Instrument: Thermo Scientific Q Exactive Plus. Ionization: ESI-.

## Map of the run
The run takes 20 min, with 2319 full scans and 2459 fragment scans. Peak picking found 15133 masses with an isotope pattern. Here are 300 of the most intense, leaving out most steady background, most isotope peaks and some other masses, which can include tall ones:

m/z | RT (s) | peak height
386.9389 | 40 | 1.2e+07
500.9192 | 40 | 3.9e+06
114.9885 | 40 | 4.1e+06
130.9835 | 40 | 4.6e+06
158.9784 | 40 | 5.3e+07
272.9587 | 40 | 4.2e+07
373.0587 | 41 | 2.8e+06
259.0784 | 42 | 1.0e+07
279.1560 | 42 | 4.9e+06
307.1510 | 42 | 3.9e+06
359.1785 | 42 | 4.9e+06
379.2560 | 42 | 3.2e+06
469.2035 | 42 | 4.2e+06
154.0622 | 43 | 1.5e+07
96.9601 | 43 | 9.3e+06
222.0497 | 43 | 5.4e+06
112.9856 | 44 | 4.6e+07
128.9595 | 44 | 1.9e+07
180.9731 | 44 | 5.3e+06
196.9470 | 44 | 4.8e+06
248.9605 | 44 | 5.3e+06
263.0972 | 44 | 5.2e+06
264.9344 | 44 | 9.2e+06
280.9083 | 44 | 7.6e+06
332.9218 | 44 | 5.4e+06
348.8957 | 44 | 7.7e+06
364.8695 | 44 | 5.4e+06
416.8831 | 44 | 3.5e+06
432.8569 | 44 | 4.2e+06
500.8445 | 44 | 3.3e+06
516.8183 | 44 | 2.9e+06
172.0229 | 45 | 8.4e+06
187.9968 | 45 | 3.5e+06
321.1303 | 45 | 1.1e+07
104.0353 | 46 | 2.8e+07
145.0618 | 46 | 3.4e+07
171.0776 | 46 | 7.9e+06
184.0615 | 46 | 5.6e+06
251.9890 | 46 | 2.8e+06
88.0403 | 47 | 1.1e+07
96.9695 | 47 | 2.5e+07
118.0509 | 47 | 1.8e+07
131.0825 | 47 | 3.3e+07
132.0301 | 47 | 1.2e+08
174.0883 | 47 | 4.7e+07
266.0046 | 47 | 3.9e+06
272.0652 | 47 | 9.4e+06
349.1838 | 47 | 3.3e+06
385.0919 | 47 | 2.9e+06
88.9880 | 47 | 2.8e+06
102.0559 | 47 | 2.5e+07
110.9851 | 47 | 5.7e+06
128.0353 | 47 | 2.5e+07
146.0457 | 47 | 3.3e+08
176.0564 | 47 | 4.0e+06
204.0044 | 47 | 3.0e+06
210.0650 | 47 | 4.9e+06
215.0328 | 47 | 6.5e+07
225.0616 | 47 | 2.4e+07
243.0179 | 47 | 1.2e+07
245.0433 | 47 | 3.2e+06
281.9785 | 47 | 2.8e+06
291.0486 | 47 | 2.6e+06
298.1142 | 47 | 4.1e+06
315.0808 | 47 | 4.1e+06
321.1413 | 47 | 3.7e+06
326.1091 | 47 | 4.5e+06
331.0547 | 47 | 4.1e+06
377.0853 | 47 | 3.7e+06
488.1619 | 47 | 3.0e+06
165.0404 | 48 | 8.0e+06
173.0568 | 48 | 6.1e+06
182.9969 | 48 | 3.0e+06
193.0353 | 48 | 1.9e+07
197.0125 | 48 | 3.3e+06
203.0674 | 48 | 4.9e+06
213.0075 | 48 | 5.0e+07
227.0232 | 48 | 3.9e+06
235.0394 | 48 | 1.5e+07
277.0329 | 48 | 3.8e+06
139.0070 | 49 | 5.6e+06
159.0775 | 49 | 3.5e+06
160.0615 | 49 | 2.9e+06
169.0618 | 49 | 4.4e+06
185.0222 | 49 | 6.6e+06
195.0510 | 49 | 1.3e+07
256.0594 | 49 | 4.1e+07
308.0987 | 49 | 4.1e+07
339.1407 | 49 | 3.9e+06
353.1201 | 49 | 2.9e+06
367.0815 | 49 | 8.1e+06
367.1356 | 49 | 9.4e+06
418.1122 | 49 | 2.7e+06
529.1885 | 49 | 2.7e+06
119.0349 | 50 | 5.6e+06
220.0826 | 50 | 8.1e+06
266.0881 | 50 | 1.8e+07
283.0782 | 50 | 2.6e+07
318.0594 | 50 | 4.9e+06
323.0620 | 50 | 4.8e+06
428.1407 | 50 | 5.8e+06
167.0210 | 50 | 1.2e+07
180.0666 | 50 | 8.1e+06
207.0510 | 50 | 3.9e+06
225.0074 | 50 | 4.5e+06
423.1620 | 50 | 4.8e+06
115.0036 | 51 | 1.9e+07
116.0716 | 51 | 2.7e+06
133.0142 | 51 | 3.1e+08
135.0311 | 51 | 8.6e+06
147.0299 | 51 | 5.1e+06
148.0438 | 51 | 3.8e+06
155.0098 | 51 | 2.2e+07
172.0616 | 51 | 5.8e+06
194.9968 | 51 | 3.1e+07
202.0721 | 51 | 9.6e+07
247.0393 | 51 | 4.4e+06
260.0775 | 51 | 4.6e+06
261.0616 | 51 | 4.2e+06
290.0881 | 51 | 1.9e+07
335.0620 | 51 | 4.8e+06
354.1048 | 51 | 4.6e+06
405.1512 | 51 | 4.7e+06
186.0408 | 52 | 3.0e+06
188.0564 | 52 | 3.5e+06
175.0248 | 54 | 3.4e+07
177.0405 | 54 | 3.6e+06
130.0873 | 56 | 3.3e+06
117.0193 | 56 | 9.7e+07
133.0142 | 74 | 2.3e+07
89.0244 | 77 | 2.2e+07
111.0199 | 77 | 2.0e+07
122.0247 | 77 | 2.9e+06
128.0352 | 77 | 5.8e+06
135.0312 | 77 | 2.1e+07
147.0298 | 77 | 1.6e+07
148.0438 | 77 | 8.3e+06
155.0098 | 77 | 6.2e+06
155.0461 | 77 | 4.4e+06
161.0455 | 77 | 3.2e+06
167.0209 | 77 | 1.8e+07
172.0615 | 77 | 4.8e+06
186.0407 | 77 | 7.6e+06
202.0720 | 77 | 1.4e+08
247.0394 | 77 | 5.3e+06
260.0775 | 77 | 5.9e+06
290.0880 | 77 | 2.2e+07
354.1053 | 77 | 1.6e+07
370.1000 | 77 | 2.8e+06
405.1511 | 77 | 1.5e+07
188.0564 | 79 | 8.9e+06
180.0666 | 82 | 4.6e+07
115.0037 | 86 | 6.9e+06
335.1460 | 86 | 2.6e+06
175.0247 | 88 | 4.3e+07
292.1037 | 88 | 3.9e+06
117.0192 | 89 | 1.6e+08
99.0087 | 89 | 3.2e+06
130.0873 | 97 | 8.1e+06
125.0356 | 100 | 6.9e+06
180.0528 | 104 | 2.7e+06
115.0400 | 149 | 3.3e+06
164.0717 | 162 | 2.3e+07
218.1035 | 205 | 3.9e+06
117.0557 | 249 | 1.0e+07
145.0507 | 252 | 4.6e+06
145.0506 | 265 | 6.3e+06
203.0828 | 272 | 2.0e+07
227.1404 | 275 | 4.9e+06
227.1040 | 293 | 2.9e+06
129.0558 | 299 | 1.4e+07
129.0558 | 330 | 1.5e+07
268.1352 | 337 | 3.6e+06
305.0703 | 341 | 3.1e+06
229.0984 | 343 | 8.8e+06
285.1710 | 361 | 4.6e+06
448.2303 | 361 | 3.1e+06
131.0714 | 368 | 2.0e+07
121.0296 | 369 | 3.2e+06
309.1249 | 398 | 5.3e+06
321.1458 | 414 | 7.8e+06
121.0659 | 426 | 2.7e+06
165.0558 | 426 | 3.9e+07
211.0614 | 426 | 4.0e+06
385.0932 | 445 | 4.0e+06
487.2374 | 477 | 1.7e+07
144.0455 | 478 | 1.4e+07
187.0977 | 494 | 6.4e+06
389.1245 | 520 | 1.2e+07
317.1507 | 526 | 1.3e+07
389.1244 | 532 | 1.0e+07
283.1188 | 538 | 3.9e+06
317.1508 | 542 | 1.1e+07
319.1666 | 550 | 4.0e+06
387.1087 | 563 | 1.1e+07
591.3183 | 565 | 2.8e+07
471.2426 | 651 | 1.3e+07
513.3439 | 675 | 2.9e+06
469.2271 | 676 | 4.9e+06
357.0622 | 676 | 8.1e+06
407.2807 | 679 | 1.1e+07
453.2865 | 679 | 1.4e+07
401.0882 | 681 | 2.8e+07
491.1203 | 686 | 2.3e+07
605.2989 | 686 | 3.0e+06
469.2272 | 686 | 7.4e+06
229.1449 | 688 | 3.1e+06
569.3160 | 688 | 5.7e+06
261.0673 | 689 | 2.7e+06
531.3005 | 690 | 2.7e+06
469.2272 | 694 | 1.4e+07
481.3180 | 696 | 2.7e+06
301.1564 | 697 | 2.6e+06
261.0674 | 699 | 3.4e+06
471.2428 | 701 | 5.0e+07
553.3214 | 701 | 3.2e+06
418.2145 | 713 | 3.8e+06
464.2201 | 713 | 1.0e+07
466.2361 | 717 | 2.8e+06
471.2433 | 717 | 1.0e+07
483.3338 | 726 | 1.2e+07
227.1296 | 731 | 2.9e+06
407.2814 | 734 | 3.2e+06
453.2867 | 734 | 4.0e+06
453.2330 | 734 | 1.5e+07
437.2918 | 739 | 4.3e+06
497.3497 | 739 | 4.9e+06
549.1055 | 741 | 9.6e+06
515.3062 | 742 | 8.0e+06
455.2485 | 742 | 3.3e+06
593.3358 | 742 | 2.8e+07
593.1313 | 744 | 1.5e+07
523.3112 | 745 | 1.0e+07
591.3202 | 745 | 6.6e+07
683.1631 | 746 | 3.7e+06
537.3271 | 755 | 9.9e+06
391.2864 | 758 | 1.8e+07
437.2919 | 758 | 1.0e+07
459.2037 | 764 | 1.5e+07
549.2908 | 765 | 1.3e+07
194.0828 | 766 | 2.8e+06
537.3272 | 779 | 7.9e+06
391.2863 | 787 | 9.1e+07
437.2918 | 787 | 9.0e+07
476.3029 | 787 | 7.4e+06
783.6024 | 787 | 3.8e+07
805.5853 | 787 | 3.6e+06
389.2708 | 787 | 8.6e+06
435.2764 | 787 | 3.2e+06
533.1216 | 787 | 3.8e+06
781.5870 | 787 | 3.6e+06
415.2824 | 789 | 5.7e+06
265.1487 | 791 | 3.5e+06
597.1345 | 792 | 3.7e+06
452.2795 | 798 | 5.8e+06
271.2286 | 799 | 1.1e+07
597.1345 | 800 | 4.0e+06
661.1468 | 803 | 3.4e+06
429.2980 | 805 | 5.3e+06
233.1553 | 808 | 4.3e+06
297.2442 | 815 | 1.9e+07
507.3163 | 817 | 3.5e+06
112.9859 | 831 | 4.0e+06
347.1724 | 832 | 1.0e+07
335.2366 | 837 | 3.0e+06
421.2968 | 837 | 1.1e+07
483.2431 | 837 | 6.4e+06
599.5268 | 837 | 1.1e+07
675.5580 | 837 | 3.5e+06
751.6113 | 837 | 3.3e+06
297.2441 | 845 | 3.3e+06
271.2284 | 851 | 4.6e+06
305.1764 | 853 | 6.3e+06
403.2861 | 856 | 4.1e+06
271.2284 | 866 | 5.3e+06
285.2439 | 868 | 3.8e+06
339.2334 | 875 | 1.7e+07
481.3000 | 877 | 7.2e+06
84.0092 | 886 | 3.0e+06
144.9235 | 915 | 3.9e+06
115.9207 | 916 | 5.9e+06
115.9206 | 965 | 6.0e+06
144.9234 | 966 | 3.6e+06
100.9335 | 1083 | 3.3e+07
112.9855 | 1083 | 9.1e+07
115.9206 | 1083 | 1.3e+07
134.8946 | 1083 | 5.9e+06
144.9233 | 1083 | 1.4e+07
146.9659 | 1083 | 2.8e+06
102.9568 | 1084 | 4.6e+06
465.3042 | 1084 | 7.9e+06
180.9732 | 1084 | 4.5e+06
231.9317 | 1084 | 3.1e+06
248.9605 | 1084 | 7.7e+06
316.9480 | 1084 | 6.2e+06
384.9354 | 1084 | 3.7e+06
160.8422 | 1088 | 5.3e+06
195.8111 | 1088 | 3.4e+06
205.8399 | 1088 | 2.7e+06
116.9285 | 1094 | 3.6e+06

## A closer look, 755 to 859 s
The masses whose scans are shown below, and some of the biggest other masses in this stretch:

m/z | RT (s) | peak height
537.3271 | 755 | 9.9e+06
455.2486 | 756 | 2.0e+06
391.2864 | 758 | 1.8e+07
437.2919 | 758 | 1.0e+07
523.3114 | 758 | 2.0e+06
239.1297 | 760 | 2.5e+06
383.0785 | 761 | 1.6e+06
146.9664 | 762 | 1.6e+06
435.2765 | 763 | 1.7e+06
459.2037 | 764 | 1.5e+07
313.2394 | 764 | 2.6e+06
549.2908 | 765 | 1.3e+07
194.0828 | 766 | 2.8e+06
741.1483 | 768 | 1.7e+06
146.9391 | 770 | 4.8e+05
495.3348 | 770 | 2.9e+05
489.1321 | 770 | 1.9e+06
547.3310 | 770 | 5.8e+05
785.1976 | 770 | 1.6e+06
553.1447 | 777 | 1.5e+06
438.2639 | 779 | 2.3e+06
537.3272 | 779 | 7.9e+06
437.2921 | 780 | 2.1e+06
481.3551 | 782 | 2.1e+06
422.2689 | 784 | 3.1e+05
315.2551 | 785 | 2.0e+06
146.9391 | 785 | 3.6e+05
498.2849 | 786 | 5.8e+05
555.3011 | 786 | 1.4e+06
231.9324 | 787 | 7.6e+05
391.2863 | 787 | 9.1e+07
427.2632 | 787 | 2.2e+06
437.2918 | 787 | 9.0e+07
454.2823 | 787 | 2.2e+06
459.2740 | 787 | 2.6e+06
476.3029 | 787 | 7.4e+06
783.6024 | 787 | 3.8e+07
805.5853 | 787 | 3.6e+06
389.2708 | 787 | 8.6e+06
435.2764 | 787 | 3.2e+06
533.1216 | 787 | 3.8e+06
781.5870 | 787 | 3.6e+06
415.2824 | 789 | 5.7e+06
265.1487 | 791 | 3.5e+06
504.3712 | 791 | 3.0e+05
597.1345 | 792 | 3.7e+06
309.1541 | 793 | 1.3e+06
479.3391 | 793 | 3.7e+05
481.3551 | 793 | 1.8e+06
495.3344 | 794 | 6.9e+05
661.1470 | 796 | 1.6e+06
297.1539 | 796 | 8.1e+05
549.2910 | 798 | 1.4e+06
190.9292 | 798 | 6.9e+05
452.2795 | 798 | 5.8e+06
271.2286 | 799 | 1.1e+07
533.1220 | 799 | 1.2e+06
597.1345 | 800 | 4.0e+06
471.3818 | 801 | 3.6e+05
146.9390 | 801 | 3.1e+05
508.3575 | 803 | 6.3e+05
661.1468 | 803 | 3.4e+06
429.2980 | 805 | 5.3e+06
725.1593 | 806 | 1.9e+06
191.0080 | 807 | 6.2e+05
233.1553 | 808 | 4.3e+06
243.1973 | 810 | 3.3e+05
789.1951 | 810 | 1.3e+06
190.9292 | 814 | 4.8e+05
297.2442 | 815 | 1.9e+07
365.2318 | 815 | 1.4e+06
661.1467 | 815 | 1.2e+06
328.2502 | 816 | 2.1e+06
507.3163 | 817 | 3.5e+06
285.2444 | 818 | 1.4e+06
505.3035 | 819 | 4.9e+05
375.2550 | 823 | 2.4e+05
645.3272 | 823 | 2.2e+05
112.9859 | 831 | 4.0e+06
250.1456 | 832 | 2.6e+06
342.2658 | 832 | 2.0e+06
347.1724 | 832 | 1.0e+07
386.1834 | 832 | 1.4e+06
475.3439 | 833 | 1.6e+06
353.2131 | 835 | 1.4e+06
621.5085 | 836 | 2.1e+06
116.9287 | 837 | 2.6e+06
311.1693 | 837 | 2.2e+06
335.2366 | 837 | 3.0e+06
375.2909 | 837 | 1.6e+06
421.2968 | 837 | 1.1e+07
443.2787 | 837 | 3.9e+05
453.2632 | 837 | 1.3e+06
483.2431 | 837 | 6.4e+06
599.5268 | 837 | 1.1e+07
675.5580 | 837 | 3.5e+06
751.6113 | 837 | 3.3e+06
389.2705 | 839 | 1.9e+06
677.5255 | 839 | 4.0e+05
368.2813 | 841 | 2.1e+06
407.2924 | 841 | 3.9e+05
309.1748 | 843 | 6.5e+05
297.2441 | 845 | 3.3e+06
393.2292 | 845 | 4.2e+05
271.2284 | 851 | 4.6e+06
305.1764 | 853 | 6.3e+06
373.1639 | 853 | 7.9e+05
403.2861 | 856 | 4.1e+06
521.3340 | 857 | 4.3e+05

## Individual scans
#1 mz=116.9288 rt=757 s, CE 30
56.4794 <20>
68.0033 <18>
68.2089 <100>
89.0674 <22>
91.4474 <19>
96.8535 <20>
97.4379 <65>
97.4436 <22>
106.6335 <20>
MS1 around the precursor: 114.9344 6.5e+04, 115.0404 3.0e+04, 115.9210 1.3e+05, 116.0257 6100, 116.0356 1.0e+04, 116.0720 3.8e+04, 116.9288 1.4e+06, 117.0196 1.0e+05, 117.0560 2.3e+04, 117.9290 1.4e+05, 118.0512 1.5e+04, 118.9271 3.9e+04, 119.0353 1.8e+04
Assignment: Likely inorganic or metal-containing ion. A better scan would help confirm this. Estimated probability 0.78.

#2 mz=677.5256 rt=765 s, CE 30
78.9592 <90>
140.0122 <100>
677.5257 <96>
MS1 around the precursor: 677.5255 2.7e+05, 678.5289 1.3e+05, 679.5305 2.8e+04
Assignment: Probably PE-Cer 34:0;O3, C36H75N2O7P, as [M-H]-. Estimated probability 0.82.
Annotated peaks:
  m/z 78.9592 O3P-
  m/z 140.0122 C2H7NO4P-
  m/z 677.5257 precursor

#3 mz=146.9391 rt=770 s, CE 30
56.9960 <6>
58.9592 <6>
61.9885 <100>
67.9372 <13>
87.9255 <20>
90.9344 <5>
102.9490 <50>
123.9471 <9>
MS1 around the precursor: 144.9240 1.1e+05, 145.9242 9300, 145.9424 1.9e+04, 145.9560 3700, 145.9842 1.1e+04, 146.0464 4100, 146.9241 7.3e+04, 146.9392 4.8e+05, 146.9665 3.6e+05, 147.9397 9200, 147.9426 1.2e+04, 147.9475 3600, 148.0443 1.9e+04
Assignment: Likely inorganic or metal-containing ion. A better scan would help confirm this. Estimated probability 0.77.

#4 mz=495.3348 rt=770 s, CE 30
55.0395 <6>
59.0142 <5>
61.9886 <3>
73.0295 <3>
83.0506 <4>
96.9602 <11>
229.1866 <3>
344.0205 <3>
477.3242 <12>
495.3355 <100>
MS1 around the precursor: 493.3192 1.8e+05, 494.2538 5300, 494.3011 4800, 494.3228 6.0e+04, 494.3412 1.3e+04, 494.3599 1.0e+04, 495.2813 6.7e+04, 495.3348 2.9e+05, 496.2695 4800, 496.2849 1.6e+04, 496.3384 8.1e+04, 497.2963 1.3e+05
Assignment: Precursor loses H2O to 477.3242.

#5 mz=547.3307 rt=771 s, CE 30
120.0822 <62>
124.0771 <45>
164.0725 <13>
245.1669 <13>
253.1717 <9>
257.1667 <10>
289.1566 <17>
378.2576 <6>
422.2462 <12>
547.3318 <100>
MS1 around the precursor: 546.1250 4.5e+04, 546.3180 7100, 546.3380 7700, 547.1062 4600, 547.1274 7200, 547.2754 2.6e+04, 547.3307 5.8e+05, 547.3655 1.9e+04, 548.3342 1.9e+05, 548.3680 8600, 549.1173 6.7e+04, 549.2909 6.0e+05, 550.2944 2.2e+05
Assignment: No confident match or formula.

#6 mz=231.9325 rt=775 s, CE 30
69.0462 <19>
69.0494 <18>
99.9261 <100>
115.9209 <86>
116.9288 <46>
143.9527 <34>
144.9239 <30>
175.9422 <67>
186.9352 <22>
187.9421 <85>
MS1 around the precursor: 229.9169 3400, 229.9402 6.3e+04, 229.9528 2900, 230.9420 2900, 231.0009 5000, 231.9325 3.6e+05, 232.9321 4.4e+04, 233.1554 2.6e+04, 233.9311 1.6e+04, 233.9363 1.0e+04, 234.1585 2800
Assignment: Likely inorganic or metal-containing ion. Estimated probability 0.80.

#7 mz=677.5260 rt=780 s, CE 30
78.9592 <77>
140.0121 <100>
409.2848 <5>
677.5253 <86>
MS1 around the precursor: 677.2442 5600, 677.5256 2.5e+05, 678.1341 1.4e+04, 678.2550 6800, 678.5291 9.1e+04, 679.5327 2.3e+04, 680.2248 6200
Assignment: Probably PE-Cer 34:0;O3, C36H75N2O7P, as [M-H]-. Estimated probability 0.72.
Annotated peaks:
  m/z 78.9592 O3P-
  m/z 140.0121 C2H7NO4P-
  m/z 409.2848 C19H42N2O5P-
  m/z 677.5253 precursor

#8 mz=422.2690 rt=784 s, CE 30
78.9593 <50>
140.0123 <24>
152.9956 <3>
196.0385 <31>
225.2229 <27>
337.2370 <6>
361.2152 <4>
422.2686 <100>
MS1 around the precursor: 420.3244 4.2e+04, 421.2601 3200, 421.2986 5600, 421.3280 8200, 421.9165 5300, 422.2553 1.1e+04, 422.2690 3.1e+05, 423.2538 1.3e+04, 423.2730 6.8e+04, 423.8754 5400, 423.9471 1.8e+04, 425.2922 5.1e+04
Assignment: The ion is C20H41NO6P-. Estimated probability 1.00. Class: Glycerophospholipids.
Annotated peaks:
  m/z 78.9593 O3P-
  m/z 140.0123 C2H7NO4P-
  m/z 152.9956 C3H6O5P-
  m/z 196.0385 C5H11NO5P-
  m/z 225.2229 C15H29O-
  m/z 361.2152 C18H34O5P-
  m/z 422.2686 precursor

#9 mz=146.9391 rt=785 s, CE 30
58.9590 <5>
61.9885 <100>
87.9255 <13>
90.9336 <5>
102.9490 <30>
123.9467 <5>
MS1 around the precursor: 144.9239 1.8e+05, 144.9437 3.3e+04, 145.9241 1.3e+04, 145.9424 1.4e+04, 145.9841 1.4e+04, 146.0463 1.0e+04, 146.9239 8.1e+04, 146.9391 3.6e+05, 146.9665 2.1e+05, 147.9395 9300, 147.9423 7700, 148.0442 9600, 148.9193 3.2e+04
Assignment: Likely inorganic or metal-containing ion. Estimated probability 0.80.

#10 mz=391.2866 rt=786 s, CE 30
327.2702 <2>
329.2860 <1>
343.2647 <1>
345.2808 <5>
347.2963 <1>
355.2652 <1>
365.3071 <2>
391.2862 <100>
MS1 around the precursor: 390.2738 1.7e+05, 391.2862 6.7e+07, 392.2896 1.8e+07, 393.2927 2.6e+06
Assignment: [M-H]-, C24H40O4, CC(CCC(=O)O)C1CCC2C3CCC4CC(O)CCC4(C)C3CC(O)C12C, Deoxycholic acid [level 2] Could also be ChenoDeoxyCholic acid (CC(CCC(=O)O)C1CCC2C3C(O)CC4CC(O)CCC4(C)C3CCC12C). (Steroids and steroid derivatives).
Annotated peaks:
  m/z 327.2702 C23H35O-
  m/z 329.2860 C23H37O-
  m/z 343.2647 C23H35O2-
  m/z 345.2808 C23H37O2-
  m/z 347.2963 C23H39O2-
  m/z 355.2652 C24H35O2-
  m/z 391.2862 precursor

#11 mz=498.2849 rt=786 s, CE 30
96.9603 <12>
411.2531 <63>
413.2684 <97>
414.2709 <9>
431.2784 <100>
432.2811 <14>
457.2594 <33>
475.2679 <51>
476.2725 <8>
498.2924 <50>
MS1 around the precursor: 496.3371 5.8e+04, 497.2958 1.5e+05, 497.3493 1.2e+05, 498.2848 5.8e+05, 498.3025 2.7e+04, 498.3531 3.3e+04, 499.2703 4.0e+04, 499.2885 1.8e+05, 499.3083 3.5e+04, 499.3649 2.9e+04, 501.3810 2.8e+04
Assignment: The ion is C22H45NO9P-. Estimated probability 0.91. Class: Glycerophospholipids. Another ion of the same compound would help confirm this.
Annotated peaks:
  m/z 413.2684 C19H42O7P-
  m/z 431.2784 C19H44O8P-

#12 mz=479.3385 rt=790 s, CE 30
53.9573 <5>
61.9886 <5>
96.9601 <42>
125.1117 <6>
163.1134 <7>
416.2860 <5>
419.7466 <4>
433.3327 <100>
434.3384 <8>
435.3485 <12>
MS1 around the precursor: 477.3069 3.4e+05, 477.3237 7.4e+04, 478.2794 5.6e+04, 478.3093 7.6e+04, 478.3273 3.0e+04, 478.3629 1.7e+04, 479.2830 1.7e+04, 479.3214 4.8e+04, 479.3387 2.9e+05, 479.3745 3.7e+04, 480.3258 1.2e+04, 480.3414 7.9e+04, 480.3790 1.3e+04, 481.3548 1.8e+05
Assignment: The ion is C28H47O6-. Estimated probability 0.90.
Annotated peaks:
  m/z 163.1134 C11H15O-
  m/z 433.3327 C27H45O4-
  m/z 435.3485 C27H47O4-

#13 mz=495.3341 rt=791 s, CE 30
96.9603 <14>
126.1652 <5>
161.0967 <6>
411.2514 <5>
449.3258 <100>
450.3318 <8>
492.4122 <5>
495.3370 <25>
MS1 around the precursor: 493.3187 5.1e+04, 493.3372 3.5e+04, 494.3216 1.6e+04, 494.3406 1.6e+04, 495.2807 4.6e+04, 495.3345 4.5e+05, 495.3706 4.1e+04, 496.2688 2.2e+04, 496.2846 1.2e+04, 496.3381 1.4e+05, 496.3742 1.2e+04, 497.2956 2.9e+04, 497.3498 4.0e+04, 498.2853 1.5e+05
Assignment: The ion is C28H47O7-. Estimated probability 0.97. Class: Steroids and steroid derivatives.
Annotated peaks:
  m/z 161.0967 C11H13O-
  m/z 449.3258 C27H45O5-
  m/z 495.3370 precursor

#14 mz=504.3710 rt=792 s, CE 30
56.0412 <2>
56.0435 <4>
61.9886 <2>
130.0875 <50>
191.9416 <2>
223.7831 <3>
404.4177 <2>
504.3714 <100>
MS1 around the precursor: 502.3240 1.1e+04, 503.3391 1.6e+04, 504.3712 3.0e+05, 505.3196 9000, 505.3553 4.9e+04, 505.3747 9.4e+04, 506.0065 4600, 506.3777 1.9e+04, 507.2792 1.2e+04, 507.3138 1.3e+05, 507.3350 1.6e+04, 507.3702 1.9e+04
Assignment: C30H50NO5-; most likely C30H51NO5 as [M-H]-. No structure assigned. Estimated probability 0.99. Class: Steroids and steroid derivatives.
Annotated peaks:
  m/z 130.0875 C6H12NO2-
  m/z 504.3714 precursor
Structure candidates for C30H51NO5 [M-H]-, most likely first:
  0.13 CC(CCC(=O)NCCCCCC(=O)O)C1CCC2C3C(O)CC4CC(O)CCC4(C)C3CCC12C
  0.07 Ile-CDCA, CCC(C)C(NC(=O)CCC(C)C1CCC2C3C(O)CC4CC(O)CCC4(C)C3CCC12C)C(=O)O
  0.05 leucinodeoxycholic acid, CC(C)CC(NC(=O)CCC(C)C1CCC2C3CCC4CC(O)CCC4(C)C3CC(O)C12C)C(=O)O
  0.04 Leucine conjugated chenodeoxycholic acid, CC(C)CC(NC(=O)CCC(C)C1CCC2C3C(O)CC4CC(O)CCC4(C)C3CCC12C)C(=O)O
  0.03 CC(C)CC(NC(=O)CCC(C)C1CCC2C3CC(O)C4CC(O)CCC4(C)C3CCC12C)C(=O)O (in silico)
  0.68 none of these

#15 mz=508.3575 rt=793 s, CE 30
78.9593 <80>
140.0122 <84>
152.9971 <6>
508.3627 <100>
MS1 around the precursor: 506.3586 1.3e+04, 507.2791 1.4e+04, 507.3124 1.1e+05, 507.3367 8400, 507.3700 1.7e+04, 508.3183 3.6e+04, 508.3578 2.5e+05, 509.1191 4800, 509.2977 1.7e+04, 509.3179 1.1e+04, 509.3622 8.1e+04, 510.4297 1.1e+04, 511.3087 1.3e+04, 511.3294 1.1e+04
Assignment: Candidate ion formulas, none certain: C29H51NO4P-, score 0.16.

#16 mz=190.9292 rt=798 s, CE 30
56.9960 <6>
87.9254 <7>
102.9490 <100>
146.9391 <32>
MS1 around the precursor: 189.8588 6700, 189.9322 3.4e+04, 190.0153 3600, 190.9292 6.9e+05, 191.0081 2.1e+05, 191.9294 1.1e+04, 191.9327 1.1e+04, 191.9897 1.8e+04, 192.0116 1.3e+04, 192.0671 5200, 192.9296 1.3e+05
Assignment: Likely inorganic or metal-containing ion. Estimated probability 0.80.

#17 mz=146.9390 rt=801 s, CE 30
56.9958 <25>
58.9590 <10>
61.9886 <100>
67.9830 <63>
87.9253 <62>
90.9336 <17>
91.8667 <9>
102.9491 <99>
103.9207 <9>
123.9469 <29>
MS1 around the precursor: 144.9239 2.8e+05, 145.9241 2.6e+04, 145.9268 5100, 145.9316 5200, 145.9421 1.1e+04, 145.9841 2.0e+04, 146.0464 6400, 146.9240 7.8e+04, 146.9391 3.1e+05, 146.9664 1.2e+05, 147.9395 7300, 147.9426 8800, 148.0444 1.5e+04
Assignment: Likely inorganic or metal-containing ion. Estimated probability 0.80.

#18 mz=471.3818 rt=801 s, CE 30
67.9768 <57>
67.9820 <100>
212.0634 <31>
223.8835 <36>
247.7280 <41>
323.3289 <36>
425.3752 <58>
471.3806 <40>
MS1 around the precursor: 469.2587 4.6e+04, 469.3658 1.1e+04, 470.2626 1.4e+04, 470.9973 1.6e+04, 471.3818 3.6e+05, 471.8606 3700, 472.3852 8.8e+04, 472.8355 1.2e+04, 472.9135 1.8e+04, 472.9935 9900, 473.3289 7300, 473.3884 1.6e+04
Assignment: Tentative composition C26H51N2O5-. Another ion of the same compound would help confirm this. Much of the strong signal is not assigned to this ion.

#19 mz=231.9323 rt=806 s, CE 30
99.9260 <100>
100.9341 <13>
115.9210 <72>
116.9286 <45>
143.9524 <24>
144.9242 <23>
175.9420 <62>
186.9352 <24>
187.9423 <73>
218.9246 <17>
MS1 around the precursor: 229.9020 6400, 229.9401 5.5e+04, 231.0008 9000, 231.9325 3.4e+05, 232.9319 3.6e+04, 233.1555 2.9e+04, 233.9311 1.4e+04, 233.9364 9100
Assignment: Likely inorganic or metal-containing ion. Estimated probability 0.80.

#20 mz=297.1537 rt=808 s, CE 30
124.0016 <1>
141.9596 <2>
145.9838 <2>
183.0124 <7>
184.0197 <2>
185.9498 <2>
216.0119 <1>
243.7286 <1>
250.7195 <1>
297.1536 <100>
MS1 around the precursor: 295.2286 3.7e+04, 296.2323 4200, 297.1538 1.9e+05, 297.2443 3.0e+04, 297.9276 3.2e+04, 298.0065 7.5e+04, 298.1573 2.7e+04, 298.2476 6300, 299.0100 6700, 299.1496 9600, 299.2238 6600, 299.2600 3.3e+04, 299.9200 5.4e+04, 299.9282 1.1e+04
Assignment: The ion is C16H25O3S-. A better scan would help confirm this.

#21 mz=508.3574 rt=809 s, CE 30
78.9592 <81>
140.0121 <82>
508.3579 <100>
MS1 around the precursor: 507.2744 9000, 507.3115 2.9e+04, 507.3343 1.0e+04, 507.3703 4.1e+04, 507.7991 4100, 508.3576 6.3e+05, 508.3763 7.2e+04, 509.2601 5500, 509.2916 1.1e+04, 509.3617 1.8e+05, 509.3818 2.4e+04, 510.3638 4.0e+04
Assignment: Tentatively CC(C)CCCC(C)C1CCC2C3CC=C4CC(OP(=O)(O)OCCN)CCC4(C)C3CCC12C (C29H52NO4P, [M-H]-). A better scan would help confirm this. Estimated probability 0.53.
Annotated peaks:
  m/z 78.9592 O3P-
  m/z 140.0121 C2H7NO4P-
  m/z 508.3579 precursor
Structure candidates for C29H52NO4P [M-H]-, most likely first:
  0.53 CC(C)CCCC(C)C1CCC2C3CC=C4CC(OP(=O)(O)OCCN)CCC4(C)C3CCC12C
  0.47 none of these

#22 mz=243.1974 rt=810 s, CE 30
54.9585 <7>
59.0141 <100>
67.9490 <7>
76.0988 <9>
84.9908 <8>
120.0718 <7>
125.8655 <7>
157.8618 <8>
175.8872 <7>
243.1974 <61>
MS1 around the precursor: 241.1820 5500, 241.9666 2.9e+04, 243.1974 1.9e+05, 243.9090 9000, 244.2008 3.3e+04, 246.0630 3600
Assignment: Tentative composition C14H27O3-. Estimated probability 0.85.
Annotated peaks:
  m/z 59.0141 C2H3O2-
  m/z 243.1974 precursor

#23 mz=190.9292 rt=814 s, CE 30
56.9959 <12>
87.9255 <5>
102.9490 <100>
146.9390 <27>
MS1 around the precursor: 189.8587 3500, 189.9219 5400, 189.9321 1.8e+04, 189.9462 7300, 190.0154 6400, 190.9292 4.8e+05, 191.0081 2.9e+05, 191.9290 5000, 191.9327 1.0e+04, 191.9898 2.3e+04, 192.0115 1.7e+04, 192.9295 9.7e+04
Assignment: Likely inorganic or metal-containing ion. Estimated probability 0.80.

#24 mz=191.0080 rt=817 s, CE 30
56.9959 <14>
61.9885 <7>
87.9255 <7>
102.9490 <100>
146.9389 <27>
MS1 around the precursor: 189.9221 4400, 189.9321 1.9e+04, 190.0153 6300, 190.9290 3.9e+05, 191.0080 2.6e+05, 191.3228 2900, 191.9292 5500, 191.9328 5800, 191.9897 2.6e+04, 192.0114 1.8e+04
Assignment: Tentative composition C6H4N2NaO4-. Another ion of the same compound would help confirm this. Much of the strong signal is not assigned to this ion. The spectrum may be mixed.

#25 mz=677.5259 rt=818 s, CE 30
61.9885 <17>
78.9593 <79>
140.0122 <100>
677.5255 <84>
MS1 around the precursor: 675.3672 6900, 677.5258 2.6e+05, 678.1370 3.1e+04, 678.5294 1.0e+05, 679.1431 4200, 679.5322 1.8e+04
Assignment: Tentative composition C36H74N2O7P-. Estimated probability 0.54.
Annotated peaks:
  m/z 78.9593 O3P-
  m/z 140.0122 C2H7NO4P-
  m/z 677.5255 precursor

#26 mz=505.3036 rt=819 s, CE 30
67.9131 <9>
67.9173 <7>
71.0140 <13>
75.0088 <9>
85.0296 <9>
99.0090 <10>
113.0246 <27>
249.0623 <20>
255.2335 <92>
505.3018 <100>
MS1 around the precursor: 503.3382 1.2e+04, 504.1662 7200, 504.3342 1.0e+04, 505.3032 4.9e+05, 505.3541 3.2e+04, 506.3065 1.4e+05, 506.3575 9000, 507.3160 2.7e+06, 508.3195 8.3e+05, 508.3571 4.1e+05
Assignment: The ion is C25H45O10-. Estimated probability 0.99. Class: Fatty Acyls.
Annotated peaks:
  m/z 71.0140 C3H3O2-
  m/z 75.0088 C2H3O3-
  m/z 85.0296 C4H5O2-
  m/z 99.0090 C4H3O3-
  m/z 113.0246 C5H5O3-
  m/z 249.0623 C9H13O8-
  m/z 255.2335 C16H31O2-
  m/z 505.3018 precursor

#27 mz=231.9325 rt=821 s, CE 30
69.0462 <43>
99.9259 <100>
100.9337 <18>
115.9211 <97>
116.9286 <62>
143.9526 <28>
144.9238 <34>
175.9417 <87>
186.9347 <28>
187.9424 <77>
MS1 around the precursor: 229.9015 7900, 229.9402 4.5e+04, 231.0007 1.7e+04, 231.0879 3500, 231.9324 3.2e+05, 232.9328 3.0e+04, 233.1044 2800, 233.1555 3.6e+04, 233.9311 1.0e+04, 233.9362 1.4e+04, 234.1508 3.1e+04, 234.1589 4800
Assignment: Likely inorganic or metal-containing ion. Estimated probability 0.80.

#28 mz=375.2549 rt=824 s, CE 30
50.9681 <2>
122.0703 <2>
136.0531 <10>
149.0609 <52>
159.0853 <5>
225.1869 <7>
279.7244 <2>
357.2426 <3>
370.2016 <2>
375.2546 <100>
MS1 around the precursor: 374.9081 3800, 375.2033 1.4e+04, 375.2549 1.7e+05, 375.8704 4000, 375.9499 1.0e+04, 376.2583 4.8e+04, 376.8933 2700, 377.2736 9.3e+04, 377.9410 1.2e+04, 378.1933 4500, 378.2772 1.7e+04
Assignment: C23H35O4-; most likely C23H36O4 as [M-H]-. No structure assigned. Estimated probability 0.99.
Annotated peaks:
  m/z 136.0531 C8H8O2-•
  m/z 149.0609 C9H9O2-
  m/z 357.2426 C23H33O3-
  m/z 375.2546 precursor
Structure candidates for C23H36O4 [M-H]-, most likely first:
  0.35 9'-Carboxy-gamma-chromanol, Cc1c(O)cc2c(c1C)OC(C)(CCCC(C)CCCC(C)C(=O)O)CC2
  0.65 none of these

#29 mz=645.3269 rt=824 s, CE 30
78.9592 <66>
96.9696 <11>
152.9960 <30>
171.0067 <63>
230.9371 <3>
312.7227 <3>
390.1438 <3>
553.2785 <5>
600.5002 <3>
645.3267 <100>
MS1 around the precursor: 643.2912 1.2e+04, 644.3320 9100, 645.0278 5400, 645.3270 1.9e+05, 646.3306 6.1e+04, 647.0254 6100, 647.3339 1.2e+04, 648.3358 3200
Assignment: Best formula C28H55O14P as [M-H]-; not identified further.
Annotated peaks:
  m/z 78.9592 O3P-
  m/z 96.9696 H2O4P-
  m/z 152.9960 C3H6O5P-
  m/z 171.0067 C3H8O6P-
  m/z 553.2785 C25H46O11P-
  m/z 645.3267 precursor

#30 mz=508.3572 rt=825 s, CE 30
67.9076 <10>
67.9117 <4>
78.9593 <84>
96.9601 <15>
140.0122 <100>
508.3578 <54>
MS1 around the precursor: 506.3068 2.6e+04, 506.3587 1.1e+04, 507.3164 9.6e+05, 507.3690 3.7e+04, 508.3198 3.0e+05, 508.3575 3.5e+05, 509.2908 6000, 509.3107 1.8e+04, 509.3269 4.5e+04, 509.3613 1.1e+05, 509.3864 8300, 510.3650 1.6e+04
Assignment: Tentatively CC(C)CCCC(C)C1CCC2C3CC=C4CC(OP(=O)(O)OCCN)CCC4(C)C3CCC12C (C29H52NO4P, [M-H]-). A better scan would help confirm this. Estimated probability 0.53.
Annotated peaks:
  m/z 78.9593 O3P-
  m/z 140.0122 C2H7NO4P-
  m/z 508.3578 precursor
Structure candidates for C29H52NO4P [M-H]-, most likely first:
  0.53 CC(C)CCCC(C)C1CCC2C3CC=C4CC(OP(=O)(O)OCCN)CCC4(C)C3CCC12C
  0.47 none of these

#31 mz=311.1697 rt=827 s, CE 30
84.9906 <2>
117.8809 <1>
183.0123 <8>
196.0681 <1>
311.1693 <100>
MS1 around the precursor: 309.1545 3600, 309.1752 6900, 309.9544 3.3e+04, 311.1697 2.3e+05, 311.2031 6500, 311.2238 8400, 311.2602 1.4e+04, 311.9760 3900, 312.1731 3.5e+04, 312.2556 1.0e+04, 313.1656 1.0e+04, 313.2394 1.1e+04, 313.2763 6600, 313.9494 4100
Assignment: [M-H]- of C17H28O3S; a weak lead is 4-undecylbenzenesulfonic acid, CCCCCCCCCCCc1ccc(S(=O)(=O)O)cc1 or something close to it. A better scan would help confirm this. Estimated probability 0.60.
Annotated peaks:
  m/z 183.0123 C8H7O3S-
  m/z 311.1693 precursor

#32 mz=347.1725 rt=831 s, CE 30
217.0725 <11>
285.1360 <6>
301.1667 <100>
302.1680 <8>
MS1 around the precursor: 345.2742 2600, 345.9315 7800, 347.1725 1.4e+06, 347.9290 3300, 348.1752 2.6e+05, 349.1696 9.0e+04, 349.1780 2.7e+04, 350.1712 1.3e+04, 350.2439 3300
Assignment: The ion is best explained as C17H23N4O4-.
Annotated peaks:
  m/z 217.0725 C10H9N4O2-
  m/z 285.1360 C15H17N4O2-
  m/z 301.1667 C16H21N4O2-

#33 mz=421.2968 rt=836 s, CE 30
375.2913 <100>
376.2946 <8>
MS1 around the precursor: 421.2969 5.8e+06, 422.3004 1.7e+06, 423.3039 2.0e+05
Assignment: The ion is C25H41O5-. Estimated probability 1.00.
Annotated peaks:
  m/z 375.2913 C24H39O3-

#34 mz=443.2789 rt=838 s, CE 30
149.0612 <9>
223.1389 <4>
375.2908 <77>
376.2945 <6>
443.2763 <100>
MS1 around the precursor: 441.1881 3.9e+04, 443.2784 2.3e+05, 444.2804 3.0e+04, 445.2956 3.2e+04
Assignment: Comes out with scan 33, and together they fit one molecule, C24H40O3, as [M+HCOO]- there and [M-H+HCOONa]- here. So this ion is probably C25H40NaO5-.
Annotated peaks:
  m/z 149.0612 C9H9O2-
  m/z 375.2908 C24H39O3-
  m/z 443.2763 precursor

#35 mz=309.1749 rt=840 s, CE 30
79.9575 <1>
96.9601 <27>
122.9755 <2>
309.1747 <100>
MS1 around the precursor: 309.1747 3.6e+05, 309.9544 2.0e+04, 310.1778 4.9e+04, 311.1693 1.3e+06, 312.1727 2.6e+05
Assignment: The ion is C14H29O5S-. Estimated probability 1.00. Class: Organic sulfuric acids and derivatives.
Annotated peaks:
  m/z 96.9601 HO4S-
  m/z 122.9755 C2H3O4S-
  m/z 309.1747 precursor

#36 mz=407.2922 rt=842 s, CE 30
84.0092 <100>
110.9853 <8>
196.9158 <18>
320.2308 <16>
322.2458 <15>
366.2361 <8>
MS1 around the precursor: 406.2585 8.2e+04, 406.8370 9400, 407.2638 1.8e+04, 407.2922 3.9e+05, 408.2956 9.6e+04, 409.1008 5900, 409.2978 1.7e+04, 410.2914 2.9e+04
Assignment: Candidate ion formulas, none certain: C23H39N2O4-, score 0.23.

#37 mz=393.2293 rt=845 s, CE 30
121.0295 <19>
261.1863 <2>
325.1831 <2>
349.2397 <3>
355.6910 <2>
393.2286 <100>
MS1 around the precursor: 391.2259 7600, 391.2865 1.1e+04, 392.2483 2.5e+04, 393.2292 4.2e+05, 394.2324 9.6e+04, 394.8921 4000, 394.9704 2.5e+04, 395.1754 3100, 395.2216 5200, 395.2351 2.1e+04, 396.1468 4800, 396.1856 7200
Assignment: C22H33O6-; most likely C22H34O6 as [M-H]-. No structure assigned. Estimated probability 0.98. Class: Benzene and substituted derivatives.
Annotated peaks:
  m/z 121.0295 C7H5O2-
  m/z 261.1863 C17H25O2-
  m/z 393.2286 precursor

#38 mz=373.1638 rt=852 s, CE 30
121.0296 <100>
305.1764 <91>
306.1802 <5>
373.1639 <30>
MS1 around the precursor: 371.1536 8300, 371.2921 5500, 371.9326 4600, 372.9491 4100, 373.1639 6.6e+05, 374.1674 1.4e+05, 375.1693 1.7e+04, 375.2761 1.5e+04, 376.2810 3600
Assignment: C19H26NaO6-; most likely C18H26O4 as [M-H+HCOONa]-. No structure assigned. Estimated probability 0.91. Class: Benzene and substituted derivatives. Another ion of the same compound would help confirm this.
Annotated peaks:
  m/z 121.0296 C7H5O2-
  m/z 305.1764 C18H25O4-
  m/z 373.1639 precursor

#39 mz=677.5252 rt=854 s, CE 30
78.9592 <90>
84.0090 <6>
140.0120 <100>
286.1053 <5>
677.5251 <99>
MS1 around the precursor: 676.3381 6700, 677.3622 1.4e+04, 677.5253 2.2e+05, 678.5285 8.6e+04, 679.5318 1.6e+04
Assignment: Probably PE-Cer 34:0;O3, C36H75N2O7P, as [M-H]-. Estimated probability 0.83.
Annotated peaks:
  m/z 78.9592 O3P-
  m/z 84.0090 C3H2NO2-
  m/z 140.0120 C2H7NO4P-
  m/z 286.1053 C9H21NO7P-
  m/z 677.5251 precursor

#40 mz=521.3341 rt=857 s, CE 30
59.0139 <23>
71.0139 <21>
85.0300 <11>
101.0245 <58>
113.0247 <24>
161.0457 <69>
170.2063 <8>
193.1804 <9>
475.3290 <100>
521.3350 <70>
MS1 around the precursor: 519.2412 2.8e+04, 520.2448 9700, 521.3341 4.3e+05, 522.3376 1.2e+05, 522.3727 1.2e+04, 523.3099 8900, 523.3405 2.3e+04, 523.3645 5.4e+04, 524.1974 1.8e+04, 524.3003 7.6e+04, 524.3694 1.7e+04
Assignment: The ion is C26H49O10-. Estimated probability 0.97.
Annotated peaks:
  m/z 59.0139 C2H3O2-
  m/z 71.0139 C3H3O2-
  m/z 85.0300 C4H5O2-
  m/z 101.0245 C4H5O3-
  m/z 113.0247 C5H5O3-
  m/z 161.0457 C6H9O5-
  m/z 475.3290 C25H47O8-
  m/z 521.3350 precursor

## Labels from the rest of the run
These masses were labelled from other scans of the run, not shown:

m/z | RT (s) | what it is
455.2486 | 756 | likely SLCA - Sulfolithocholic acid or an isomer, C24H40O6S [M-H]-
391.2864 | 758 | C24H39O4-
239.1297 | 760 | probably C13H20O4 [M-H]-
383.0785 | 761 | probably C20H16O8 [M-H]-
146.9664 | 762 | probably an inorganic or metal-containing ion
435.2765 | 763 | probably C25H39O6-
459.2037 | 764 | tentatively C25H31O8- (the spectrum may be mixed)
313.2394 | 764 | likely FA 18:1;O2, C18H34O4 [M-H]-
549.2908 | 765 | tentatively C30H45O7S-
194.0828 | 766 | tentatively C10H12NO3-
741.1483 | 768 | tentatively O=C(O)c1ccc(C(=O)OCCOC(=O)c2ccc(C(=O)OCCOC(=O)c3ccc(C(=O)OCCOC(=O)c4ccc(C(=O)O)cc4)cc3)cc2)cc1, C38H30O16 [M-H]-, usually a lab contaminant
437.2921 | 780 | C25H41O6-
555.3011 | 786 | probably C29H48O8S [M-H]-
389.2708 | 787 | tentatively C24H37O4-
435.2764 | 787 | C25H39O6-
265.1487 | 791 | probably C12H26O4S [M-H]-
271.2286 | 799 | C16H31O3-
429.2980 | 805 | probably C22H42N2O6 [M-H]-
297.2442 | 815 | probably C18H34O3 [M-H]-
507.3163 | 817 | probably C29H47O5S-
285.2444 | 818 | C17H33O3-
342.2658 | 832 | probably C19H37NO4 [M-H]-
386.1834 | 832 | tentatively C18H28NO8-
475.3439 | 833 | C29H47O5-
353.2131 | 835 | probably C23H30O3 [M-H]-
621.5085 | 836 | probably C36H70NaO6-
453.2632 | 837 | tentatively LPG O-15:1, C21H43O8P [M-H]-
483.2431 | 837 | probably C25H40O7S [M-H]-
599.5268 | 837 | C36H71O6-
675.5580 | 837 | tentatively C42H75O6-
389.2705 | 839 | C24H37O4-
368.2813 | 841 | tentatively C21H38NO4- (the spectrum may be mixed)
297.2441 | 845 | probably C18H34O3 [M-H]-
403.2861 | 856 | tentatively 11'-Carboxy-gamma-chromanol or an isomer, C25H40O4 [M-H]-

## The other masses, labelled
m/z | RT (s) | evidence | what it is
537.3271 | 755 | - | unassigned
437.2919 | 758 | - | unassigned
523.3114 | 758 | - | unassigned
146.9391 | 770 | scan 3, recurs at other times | probably an inorganic or metal-containing ion (perhaps background, or a peak's tail)
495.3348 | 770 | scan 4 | unassigned
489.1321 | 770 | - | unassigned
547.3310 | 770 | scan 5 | unassigned
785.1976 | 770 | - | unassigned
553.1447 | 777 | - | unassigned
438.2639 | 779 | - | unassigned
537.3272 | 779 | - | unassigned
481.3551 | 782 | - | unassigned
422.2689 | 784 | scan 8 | C20H41NO6P-
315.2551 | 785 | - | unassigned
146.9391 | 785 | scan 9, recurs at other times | probably an inorganic or metal-containing ion (perhaps background, or a peak's tail)
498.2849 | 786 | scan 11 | probably C22H45NO9P-
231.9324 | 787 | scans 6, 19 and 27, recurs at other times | probably an inorganic or metal-containing ion (perhaps background, or a peak's tail)
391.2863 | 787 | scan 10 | putatively Deoxycholic acid or an isomer, C24H40O4 [M-H]-
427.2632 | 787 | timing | probably [M+Cl]- of the molecule that gives 391.2863 (putatively Deoxycholic acid or an isomer)
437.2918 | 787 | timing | probably [M+HCOO]- of the molecule that gives 391.2863 (putatively Deoxycholic acid or an isomer)
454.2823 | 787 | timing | probably [M+NO3]- of the molecule that gives 391.2863 (putatively Deoxycholic acid or an isomer)
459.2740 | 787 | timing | probably [M-H+HCOONa]- of the molecule that gives 391.2863 (putatively Deoxycholic acid or an isomer)
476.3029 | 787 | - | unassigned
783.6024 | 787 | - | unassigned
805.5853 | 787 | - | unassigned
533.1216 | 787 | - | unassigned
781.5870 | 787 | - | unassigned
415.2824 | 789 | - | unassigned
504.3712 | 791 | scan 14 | probably C30H51NO5 [M-H]-
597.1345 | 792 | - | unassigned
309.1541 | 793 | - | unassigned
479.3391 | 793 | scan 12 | C28H47O6-
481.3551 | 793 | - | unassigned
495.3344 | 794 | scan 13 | C28H47O7-
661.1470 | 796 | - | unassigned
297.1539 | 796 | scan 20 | probably C16H25O3S-
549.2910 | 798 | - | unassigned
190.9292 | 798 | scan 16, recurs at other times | probably an inorganic or metal-containing ion (perhaps background, or a peak's tail)
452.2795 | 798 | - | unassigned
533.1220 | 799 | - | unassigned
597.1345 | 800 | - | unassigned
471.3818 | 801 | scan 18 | tentatively C26H51N2O5- (the spectrum may be mixed)
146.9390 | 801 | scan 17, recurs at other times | probably an inorganic or metal-containing ion (perhaps background, or a peak's tail)
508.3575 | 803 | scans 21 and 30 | tentatively CC(C)CCCC(C)C1CCC2C3CC=C4CC(OP(=O)(O)OCCN)CCC4(C)C3CCC12C, C29H52NO4P [M-H]-
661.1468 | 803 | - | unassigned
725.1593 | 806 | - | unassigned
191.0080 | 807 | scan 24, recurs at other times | tentatively C6H4N2NaO4- (the spectrum may be mixed) (perhaps background, or a peak's tail)
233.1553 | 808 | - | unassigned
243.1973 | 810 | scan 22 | tentatively C14H27O3-
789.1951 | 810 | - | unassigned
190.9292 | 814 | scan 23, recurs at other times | probably an inorganic or metal-containing ion (perhaps background, or a peak's tail)
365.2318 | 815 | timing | probably [M-H+HCOONa]- of the molecule that gives 297.2442 (C18H34O3)
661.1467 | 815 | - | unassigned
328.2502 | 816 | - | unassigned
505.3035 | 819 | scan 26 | C25H45O10-
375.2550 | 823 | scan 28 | probably C23H36O4 [M-H]-
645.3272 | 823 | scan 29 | probably C28H55O14P [M-H]-
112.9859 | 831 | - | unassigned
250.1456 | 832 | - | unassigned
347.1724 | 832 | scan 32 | C17H23N4O4-
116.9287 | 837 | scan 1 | probably an inorganic or metal-containing ion
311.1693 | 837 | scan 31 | tentatively 4-undecylbenzenesulfonic acid or an isomer, C17H28O3S [M-H]-, usually a lab contaminant
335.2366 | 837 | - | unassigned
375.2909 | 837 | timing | probably [M-H]- of the molecule that gives 421.2968 (C24H40O3)
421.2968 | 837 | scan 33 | C25H41O5-, which with 375.2909 and 443.2787 fits [M+HCOO]- of C24H40O3
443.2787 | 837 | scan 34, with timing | probably [M-H+HCOONa]- of the molecule that gives 421.2968 (C24H40O3)
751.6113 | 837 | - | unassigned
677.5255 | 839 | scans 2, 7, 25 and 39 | likely PE-Cer 34:0;O3, C36H75N2O7P [M-H]-
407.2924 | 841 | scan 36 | unassigned
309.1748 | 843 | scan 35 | C14H29O5S-
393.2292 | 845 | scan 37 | probably C22H34O6 [M-H]-
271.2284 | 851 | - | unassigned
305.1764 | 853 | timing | probably [M-H]- of the molecule that gives 373.1639 (C18H26O4)
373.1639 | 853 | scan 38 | probably C18H26O4 [M-H+HCOONa]-
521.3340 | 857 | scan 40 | C26H49O10-

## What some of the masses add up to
- At 787 s, 5 masses probably come from one molecule, putatively Deoxycholic acid or an isomer (C24H40O4): 391.2863 [M-H]-, 437.2918 [M+HCOO]-, 427.2632 [M+Cl]-, 454.2823 [M+NO3]- and 459.2740 [M-H+HCOONa]-.
- At 815 s, 2 masses probably come from one molecule, C18H34O3: 297.2442 [M-H]- and 365.2318 [M-H+HCOONa]-.
- At 837 s, 3 masses probably come from one molecule, C24H40O3: 421.2968 [M+HCOO]-, 375.2909 [M-H]- and 443.2787 [M-H+HCOONa]-.
- At 853 s, 2 masses probably come from one molecule, C18H26O4: 373.1639 [M-H+HCOONa]- and 305.1764 [M-H]-.